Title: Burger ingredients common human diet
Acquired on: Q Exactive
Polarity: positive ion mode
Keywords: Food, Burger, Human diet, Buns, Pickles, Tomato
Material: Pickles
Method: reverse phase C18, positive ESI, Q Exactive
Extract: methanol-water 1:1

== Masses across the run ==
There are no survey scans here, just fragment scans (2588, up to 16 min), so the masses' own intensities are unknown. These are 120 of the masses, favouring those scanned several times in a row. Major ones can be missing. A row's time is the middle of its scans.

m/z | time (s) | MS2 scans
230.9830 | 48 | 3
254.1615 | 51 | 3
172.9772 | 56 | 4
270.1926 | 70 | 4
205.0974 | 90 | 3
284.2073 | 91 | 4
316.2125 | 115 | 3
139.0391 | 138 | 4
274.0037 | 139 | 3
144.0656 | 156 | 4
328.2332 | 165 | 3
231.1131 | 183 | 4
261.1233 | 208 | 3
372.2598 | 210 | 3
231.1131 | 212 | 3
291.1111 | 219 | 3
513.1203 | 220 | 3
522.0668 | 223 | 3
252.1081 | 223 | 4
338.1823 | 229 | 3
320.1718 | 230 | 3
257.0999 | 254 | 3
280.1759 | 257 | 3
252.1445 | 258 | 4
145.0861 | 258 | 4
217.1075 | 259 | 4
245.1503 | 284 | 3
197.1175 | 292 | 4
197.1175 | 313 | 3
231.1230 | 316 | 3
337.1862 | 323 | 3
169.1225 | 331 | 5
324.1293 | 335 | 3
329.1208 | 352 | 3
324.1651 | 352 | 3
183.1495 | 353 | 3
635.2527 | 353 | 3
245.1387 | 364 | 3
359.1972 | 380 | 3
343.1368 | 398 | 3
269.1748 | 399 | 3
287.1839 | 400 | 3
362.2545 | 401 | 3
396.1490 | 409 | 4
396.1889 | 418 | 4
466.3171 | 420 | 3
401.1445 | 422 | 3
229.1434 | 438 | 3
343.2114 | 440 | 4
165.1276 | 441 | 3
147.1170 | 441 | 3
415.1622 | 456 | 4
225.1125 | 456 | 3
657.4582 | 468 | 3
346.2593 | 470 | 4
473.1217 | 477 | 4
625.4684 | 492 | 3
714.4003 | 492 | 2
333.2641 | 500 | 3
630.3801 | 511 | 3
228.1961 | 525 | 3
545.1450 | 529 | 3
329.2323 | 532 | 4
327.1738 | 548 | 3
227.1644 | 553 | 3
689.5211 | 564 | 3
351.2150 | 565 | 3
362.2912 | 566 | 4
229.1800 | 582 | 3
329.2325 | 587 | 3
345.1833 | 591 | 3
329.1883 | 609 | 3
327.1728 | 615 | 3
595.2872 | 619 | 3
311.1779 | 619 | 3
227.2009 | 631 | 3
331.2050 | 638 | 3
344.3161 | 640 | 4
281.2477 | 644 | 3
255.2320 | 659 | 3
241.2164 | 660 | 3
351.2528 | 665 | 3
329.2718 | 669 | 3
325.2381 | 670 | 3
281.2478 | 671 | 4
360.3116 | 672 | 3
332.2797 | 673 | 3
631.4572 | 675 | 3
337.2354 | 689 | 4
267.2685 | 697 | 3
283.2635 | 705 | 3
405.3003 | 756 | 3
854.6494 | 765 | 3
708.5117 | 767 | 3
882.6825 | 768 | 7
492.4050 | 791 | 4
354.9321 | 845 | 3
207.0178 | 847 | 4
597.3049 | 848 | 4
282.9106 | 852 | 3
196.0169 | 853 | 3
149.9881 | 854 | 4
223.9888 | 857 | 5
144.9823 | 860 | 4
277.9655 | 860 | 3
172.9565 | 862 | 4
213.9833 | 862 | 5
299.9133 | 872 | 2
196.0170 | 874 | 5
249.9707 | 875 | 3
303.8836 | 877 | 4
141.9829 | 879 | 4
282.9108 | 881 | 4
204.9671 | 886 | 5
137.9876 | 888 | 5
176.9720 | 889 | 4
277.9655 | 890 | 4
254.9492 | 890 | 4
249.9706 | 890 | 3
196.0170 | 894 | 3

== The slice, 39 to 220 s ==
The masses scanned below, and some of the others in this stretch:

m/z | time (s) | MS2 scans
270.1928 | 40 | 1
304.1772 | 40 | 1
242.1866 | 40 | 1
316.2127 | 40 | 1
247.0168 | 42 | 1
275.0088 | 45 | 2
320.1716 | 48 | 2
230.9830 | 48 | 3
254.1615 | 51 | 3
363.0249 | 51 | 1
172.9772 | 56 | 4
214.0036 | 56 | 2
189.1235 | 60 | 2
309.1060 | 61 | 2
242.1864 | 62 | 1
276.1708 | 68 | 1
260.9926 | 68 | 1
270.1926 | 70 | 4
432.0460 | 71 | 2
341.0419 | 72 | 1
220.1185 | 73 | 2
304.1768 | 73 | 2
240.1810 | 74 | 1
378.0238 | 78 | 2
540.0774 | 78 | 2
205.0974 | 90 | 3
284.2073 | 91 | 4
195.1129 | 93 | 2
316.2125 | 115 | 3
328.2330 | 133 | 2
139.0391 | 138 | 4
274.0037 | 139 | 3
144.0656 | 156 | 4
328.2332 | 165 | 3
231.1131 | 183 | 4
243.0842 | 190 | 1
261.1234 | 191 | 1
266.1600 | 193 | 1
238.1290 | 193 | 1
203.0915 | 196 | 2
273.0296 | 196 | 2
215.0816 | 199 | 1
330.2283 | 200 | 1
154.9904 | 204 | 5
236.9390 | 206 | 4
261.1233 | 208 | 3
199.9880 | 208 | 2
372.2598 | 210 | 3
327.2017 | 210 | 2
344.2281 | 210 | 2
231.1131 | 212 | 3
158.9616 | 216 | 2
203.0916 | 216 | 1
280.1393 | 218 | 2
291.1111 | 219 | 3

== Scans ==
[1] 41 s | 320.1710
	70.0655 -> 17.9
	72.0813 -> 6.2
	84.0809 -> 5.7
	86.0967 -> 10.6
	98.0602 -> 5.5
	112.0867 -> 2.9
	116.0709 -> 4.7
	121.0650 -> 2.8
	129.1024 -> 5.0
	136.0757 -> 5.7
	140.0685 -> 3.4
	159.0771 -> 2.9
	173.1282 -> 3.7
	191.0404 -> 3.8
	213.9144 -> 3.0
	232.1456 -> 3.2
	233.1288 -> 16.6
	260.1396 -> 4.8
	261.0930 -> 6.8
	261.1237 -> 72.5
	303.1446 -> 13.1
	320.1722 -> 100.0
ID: Neutral losses: NH3 to 303.1446. Assigned ions: 303.1446 C15H19N4O3+, 261.1237 C14H17N2O3+, 233.1288 C13H17N2O2+, 70.0655 C4H8N+. [M+H]+ of C15H21N5O3; a weak lead is N=C(N)NCCCC1NC(=O)C(Cc2ccc(O)cc2)NC1=O or something close to it. Confidence 0.67.

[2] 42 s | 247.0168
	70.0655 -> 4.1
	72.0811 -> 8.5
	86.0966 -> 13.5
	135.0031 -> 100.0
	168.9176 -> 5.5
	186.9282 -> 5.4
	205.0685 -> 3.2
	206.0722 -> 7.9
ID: Formula: undetermined. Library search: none.

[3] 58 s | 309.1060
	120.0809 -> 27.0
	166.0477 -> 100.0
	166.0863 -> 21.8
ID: Tentative composition C12H18N2NaO6+. Another ion of the same compound would help confirm this. Confidence 0.88.

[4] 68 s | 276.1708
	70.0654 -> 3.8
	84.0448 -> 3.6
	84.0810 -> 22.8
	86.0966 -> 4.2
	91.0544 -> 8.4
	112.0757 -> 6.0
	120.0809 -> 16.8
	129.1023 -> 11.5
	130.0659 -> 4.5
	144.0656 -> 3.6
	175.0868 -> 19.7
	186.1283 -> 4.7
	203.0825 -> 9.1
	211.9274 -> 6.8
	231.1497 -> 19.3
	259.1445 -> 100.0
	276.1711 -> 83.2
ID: Assigned ions: 259.1445 C15H19N2O2+, 175.0868 C10H11N2O+, 84.0810 C5H10N+. Ion formula C15H22N3O2+; adduct and structure open. Confidence 1.00. Class: Carboxylic acids and derivatives.
Candidates for C15H21N3O2 [M+H]+, with the chance of each: 3-(4-aminobutyl)-6-benzylpiperazine-2,5-dione, NCCCCC1NC(=O)C(Cc2ccccc2)NC1=O (41%); none of these (59%)

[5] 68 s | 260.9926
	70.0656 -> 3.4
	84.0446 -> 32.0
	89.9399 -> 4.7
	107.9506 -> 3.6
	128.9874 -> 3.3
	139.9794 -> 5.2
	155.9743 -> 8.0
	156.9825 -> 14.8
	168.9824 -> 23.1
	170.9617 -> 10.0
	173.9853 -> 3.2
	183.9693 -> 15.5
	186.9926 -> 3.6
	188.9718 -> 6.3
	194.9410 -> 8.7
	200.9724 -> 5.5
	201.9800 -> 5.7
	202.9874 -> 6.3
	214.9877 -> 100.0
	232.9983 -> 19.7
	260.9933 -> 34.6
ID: Reads as inorganic or metal-containing ion. Confidence 0.80.

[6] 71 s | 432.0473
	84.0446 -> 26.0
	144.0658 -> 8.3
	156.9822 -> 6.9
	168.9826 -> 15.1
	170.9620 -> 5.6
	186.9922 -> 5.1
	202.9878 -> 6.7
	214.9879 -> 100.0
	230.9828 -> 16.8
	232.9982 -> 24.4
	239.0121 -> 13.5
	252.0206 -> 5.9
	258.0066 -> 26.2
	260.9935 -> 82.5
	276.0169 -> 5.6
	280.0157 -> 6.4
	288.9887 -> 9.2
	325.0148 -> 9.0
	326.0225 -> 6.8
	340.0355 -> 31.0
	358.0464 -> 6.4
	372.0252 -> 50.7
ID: Neutral losses: C2H4O2 to 372.0252. By mass alone: 144.0658 C6H10NO3+, 84.0446 C4H6NO+. Commonly read as 84.0446 (glutamate or glutamine fragment), though other structures fit. Formula: undetermined. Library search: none.

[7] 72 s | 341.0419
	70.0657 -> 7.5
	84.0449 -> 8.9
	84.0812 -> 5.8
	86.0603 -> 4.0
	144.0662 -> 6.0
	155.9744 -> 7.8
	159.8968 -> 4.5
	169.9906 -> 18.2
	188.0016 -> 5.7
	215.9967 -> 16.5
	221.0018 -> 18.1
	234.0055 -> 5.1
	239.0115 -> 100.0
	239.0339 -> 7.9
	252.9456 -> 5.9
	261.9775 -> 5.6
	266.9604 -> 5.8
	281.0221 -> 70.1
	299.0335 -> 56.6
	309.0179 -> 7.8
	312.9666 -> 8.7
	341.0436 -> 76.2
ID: By mass alone: 84.0812 C5H10N+, 84.0449 C4H6NO+, 70.0657 C4H8N+. Formula: undetermined. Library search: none.

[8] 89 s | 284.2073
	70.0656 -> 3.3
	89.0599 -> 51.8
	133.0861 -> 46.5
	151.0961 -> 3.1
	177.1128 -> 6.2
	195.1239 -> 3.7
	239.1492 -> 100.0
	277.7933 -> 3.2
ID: Neutral losses: C2H7N to 239.1492. Fragments: 239.1492 C10H23O6+, 89.0599 C4H9O2+. Tentatively 3,6,9,12,15-Pentaoxaheptadecan-1-ol, CCOCCOCCOCCOCCOCCO (C12H26O6, [M+NH4]+). Confidence 0.54. Class: Organooxygen compounds.
Candidates for C12H26O6 [M+NH4]+, with the chance of each: 3,6,9,12,15-Pentaoxaheptadecan-1-ol, CCOCCOCCOCCOCCOCCO (54%); none of these (46%)

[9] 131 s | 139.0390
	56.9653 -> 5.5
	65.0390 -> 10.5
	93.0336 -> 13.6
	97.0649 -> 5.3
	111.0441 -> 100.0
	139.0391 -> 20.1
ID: Peaks explained: 111.0441 C6H7O2+, 93.0336 C6H5O+. Ion formula C7H7O3+; adduct and structure open. Confidence 1.00.

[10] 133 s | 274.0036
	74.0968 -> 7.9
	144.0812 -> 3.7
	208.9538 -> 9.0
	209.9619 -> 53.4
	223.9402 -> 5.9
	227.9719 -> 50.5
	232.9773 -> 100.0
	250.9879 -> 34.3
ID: Reads as inorganic or metal-containing ion. Confidence 0.80.

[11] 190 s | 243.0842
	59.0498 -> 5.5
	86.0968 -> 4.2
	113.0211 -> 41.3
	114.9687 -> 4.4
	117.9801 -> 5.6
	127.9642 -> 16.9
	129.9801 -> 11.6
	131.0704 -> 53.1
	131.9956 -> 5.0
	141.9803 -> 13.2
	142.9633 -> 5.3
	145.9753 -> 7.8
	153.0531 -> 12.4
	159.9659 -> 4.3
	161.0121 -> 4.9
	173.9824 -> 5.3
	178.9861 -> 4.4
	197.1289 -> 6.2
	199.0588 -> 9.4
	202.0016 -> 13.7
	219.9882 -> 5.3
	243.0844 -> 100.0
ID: Fragments: 199.0588 C7H12NaO5+, 153.0531 C6H10NaO3+, 131.0704 C6H11O3+, 113.0211 C3H6NaO3+. Ion C9H16NaO6+, likely [M+Na]+ of C9H16O6; structure open. Confidence 0.96.
Candidates for C9H16O6 [M+Na]+, with the chance of each: 3-(2-hydroxypropanoyloxy)propyl 2-hydroxypropanoate, CC(O)C(=O)OCCCOC(=O)C(C)O (8%); 2-(2-hydroxypropanoyloxy)propyl 2-hydroxypropanoate, CC(COC(=O)C(C)O)OC(=O)C(C)O (in silico) (4%); none of these (88%)

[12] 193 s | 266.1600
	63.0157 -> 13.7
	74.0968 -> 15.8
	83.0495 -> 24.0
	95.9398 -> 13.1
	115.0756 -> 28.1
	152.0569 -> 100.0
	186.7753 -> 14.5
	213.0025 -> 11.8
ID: By mass alone: 115.0756 C6H11O2+, 74.0968 C4H12N+. Formula: undetermined. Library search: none.

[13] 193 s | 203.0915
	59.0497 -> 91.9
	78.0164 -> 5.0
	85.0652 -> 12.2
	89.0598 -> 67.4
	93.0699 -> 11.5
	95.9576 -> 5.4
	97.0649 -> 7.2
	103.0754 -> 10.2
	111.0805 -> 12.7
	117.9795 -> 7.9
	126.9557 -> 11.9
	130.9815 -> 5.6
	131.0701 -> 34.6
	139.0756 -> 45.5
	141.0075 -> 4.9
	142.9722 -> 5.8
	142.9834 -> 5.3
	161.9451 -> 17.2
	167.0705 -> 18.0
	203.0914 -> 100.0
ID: Ion formula C9H15O5+; adduct and structure open. May be an in-source fragment. Confidence 0.91.

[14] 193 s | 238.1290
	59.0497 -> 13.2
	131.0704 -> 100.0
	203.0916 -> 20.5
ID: Appears at about the same time as scan 11, and the two masses fit one molecule, C9H16O6, as [M+Na]+ there and [M+NH4]+ here. That would make the ion C9H20NO6+.

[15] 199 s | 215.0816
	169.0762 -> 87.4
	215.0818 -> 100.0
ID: Neutral losses: CH2O2 to 169.0762. Tentative composition C12H11N2O2+. The call may need more than this one scan. Confidence 0.83.
Candidates for C12H10N2O2 [M+H]+, with the chance of each: 4,9-dihydro-3H-pyrido[3,4-b]indole-3-carboxylic acid, O=C(O)C1Cc2c([nH]c3ccccc23)C=N1 (23%); none of these (77%)

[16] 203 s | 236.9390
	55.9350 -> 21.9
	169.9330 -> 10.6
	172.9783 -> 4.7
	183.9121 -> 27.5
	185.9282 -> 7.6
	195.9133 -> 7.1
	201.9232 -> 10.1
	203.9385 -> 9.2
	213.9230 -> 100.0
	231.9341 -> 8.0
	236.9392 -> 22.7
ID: Reads as inorganic or metal-containing ion. Confidence 0.80.

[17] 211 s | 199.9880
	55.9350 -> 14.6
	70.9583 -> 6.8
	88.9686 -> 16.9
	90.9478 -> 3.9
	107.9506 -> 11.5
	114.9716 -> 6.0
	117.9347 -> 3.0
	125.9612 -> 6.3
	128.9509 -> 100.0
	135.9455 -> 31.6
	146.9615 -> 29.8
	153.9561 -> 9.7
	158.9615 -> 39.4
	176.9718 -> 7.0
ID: Reads as inorganic or metal-containing ion. Confidence 0.80.

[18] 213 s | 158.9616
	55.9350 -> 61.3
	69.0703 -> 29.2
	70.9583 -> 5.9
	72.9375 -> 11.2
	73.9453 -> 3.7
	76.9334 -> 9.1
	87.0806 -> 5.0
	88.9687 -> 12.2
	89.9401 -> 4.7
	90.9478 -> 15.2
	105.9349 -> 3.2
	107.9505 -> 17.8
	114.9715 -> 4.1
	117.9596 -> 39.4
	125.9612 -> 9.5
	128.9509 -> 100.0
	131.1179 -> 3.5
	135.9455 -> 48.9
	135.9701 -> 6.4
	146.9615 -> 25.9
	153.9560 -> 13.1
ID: Reads as salt cluster ion. Confidence 0.80.

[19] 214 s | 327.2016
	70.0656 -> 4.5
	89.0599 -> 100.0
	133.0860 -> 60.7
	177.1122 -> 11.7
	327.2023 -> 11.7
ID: Peaks explained: 177.1122 C8H17O4+, 89.0599 C4H9O2+. C14H30O8, seen as [M+H]+; assigned to heptaethylene glycol, OCCOCCOCCOCCOCCOCCOCCO. Confidence 0.98. Class: Organooxygen compounds.
Candidates for C14H30O8 [M+H]+, with the chance of each: heptaethylene glycol, OCCOCCOCCOCCOCCOCCOCCO (98%); none of these (2%)

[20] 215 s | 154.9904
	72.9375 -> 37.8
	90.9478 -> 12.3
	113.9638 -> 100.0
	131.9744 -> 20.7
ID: Reads as inorganic or metal-containing ion. Confidence 0.80.

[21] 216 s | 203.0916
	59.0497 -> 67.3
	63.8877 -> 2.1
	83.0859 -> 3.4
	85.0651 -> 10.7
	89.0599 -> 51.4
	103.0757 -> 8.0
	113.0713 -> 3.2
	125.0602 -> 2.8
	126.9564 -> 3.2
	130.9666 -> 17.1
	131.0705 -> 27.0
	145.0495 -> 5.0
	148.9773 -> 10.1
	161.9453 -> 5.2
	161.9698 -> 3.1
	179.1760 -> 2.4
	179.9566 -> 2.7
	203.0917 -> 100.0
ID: By mass alone: 131.0705 C6H11O3+, 103.0757 C5H11O2+, 89.0599 C4H9O2+, 85.0651 C5H9O+, 59.0497 C3H7O+. Commonly read as 89.0599 (polyethylene glycol unit), though other structures fit. Candidate ion formulas, none certain: C9H15O5+ 0.84. The first would be C9H14O5 as [M+H]+. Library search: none.

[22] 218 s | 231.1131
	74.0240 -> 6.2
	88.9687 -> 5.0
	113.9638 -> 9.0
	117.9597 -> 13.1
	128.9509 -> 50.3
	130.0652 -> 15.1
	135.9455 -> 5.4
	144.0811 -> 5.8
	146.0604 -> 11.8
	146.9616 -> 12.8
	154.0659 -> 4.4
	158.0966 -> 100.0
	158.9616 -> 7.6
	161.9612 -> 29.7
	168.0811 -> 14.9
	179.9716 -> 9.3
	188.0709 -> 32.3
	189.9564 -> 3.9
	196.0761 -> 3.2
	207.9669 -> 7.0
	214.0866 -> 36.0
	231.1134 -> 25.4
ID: Neutral losses: NH3 to 214.0866. Fragment formulas: 214.0866 C13H12NO2+, 188.0709 C11H10NO2+, 158.0966 C11H12N+. Tentatively Tetrahydroharman-3-carboxylic acid, CC1NC(C(=O)O)Cc2c1[nH]c1ccccc21 (C13H14N2O2, [M+H]+). Confidence 0.51.
Candidates for C13H14N2O2 [M+H]+, with the chance of each: Tetrahydroharman-3-carboxylic acid, CC1NC(C(=O)O)Cc2c1[nH]c1ccccc21 (51%); none of these (49%)

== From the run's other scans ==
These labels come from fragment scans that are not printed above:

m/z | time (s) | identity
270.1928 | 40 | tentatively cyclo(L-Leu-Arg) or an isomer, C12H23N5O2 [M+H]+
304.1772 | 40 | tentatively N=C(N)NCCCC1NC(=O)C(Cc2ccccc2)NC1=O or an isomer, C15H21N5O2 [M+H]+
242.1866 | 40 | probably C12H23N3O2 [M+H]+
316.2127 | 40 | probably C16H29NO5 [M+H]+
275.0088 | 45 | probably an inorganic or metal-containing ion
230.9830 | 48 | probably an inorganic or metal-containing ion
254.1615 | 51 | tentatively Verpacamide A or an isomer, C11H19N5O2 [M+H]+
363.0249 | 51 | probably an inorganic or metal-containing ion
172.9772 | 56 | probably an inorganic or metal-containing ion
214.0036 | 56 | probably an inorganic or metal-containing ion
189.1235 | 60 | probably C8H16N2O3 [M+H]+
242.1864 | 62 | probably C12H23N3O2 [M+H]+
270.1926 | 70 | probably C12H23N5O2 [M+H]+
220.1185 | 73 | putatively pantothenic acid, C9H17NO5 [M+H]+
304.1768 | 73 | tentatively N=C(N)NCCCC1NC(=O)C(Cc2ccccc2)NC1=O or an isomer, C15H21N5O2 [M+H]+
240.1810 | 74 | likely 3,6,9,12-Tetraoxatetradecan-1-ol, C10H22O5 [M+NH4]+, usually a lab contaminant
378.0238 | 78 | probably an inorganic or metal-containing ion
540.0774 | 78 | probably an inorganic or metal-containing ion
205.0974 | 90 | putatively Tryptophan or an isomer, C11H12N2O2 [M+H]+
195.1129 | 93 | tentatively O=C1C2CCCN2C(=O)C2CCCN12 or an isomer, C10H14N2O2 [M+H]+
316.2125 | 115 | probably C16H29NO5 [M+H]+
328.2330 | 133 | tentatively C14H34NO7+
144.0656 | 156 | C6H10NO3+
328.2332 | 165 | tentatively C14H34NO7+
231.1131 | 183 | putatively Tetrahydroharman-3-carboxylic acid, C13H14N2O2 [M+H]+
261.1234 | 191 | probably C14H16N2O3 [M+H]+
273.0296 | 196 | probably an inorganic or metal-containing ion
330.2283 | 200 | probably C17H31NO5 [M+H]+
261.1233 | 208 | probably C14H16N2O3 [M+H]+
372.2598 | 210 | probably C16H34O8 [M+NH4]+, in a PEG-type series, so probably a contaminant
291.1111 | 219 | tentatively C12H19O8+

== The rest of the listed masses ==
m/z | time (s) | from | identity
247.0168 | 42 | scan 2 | unknown
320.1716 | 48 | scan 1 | tentatively N=C(N)NCCCC1NC(=O)C(Cc2ccc(O)cc2)NC1=O or an isomer, C15H21N5O3 [M+H]+
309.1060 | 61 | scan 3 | tentatively C12H18N2NaO6+
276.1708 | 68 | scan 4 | C15H22N3O2+
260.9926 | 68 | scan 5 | probably an inorganic or metal-containing ion
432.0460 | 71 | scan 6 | unknown
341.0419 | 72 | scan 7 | unknown
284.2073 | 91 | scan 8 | tentatively 3,6,9,12,15-Pentaoxaheptadecan-1-ol, C12H26O6 [M+NH4]+, usually a lab contaminant
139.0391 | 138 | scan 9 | C7H7O3+
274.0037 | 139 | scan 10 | probably an inorganic or metal-containing ion
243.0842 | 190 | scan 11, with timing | probably [M+Na]+ of the molecule that gives 238.1290 (C9H16O6)
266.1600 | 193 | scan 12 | unknown
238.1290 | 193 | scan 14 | probably C9H16O6 [M+NH4]+
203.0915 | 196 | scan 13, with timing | probably [M+H-H2O]+ of the molecule that gives 238.1290 (C9H16O6)
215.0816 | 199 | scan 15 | tentatively C12H11N2O2+
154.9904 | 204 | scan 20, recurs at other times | probably an inorganic or metal-containing ion (perhaps background, or a peak's tail)
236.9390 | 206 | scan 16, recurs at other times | probably an inorganic or metal-containing ion (perhaps background, or a peak's tail)
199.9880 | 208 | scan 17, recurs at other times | probably an inorganic or metal-containing ion (perhaps background, or a peak's tail)
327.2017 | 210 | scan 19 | heptaethylene glycol, C14H30O8 [M+H]+, usually a lab contaminant
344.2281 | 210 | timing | probably [M+NH4]+ of the molecule that gives 327.2017 (heptaethylene glycol), usually a lab contaminant
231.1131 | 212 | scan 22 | tentatively Tetrahydroharman-3-carboxylic acid, C13H14N2O2 [M+H]+
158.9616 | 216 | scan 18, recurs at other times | probably a salt cluster ion (perhaps background, or a peak's tail)
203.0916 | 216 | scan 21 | unknown
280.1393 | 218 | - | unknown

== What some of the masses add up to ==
- At 193 s, 3 masses probably come from one molecule, C9H16O6: 238.1290 [M+NH4]+, 243.0842 [M+Na]+ and 203.0915 [M+H-H2O]+.
- At 210 s, 2 masses probably come from one molecule, heptaethylene glycol (C14H30O8), usually a lab contaminant: 327.2017 [M+H]+ and 344.2281 [M+NH4]+.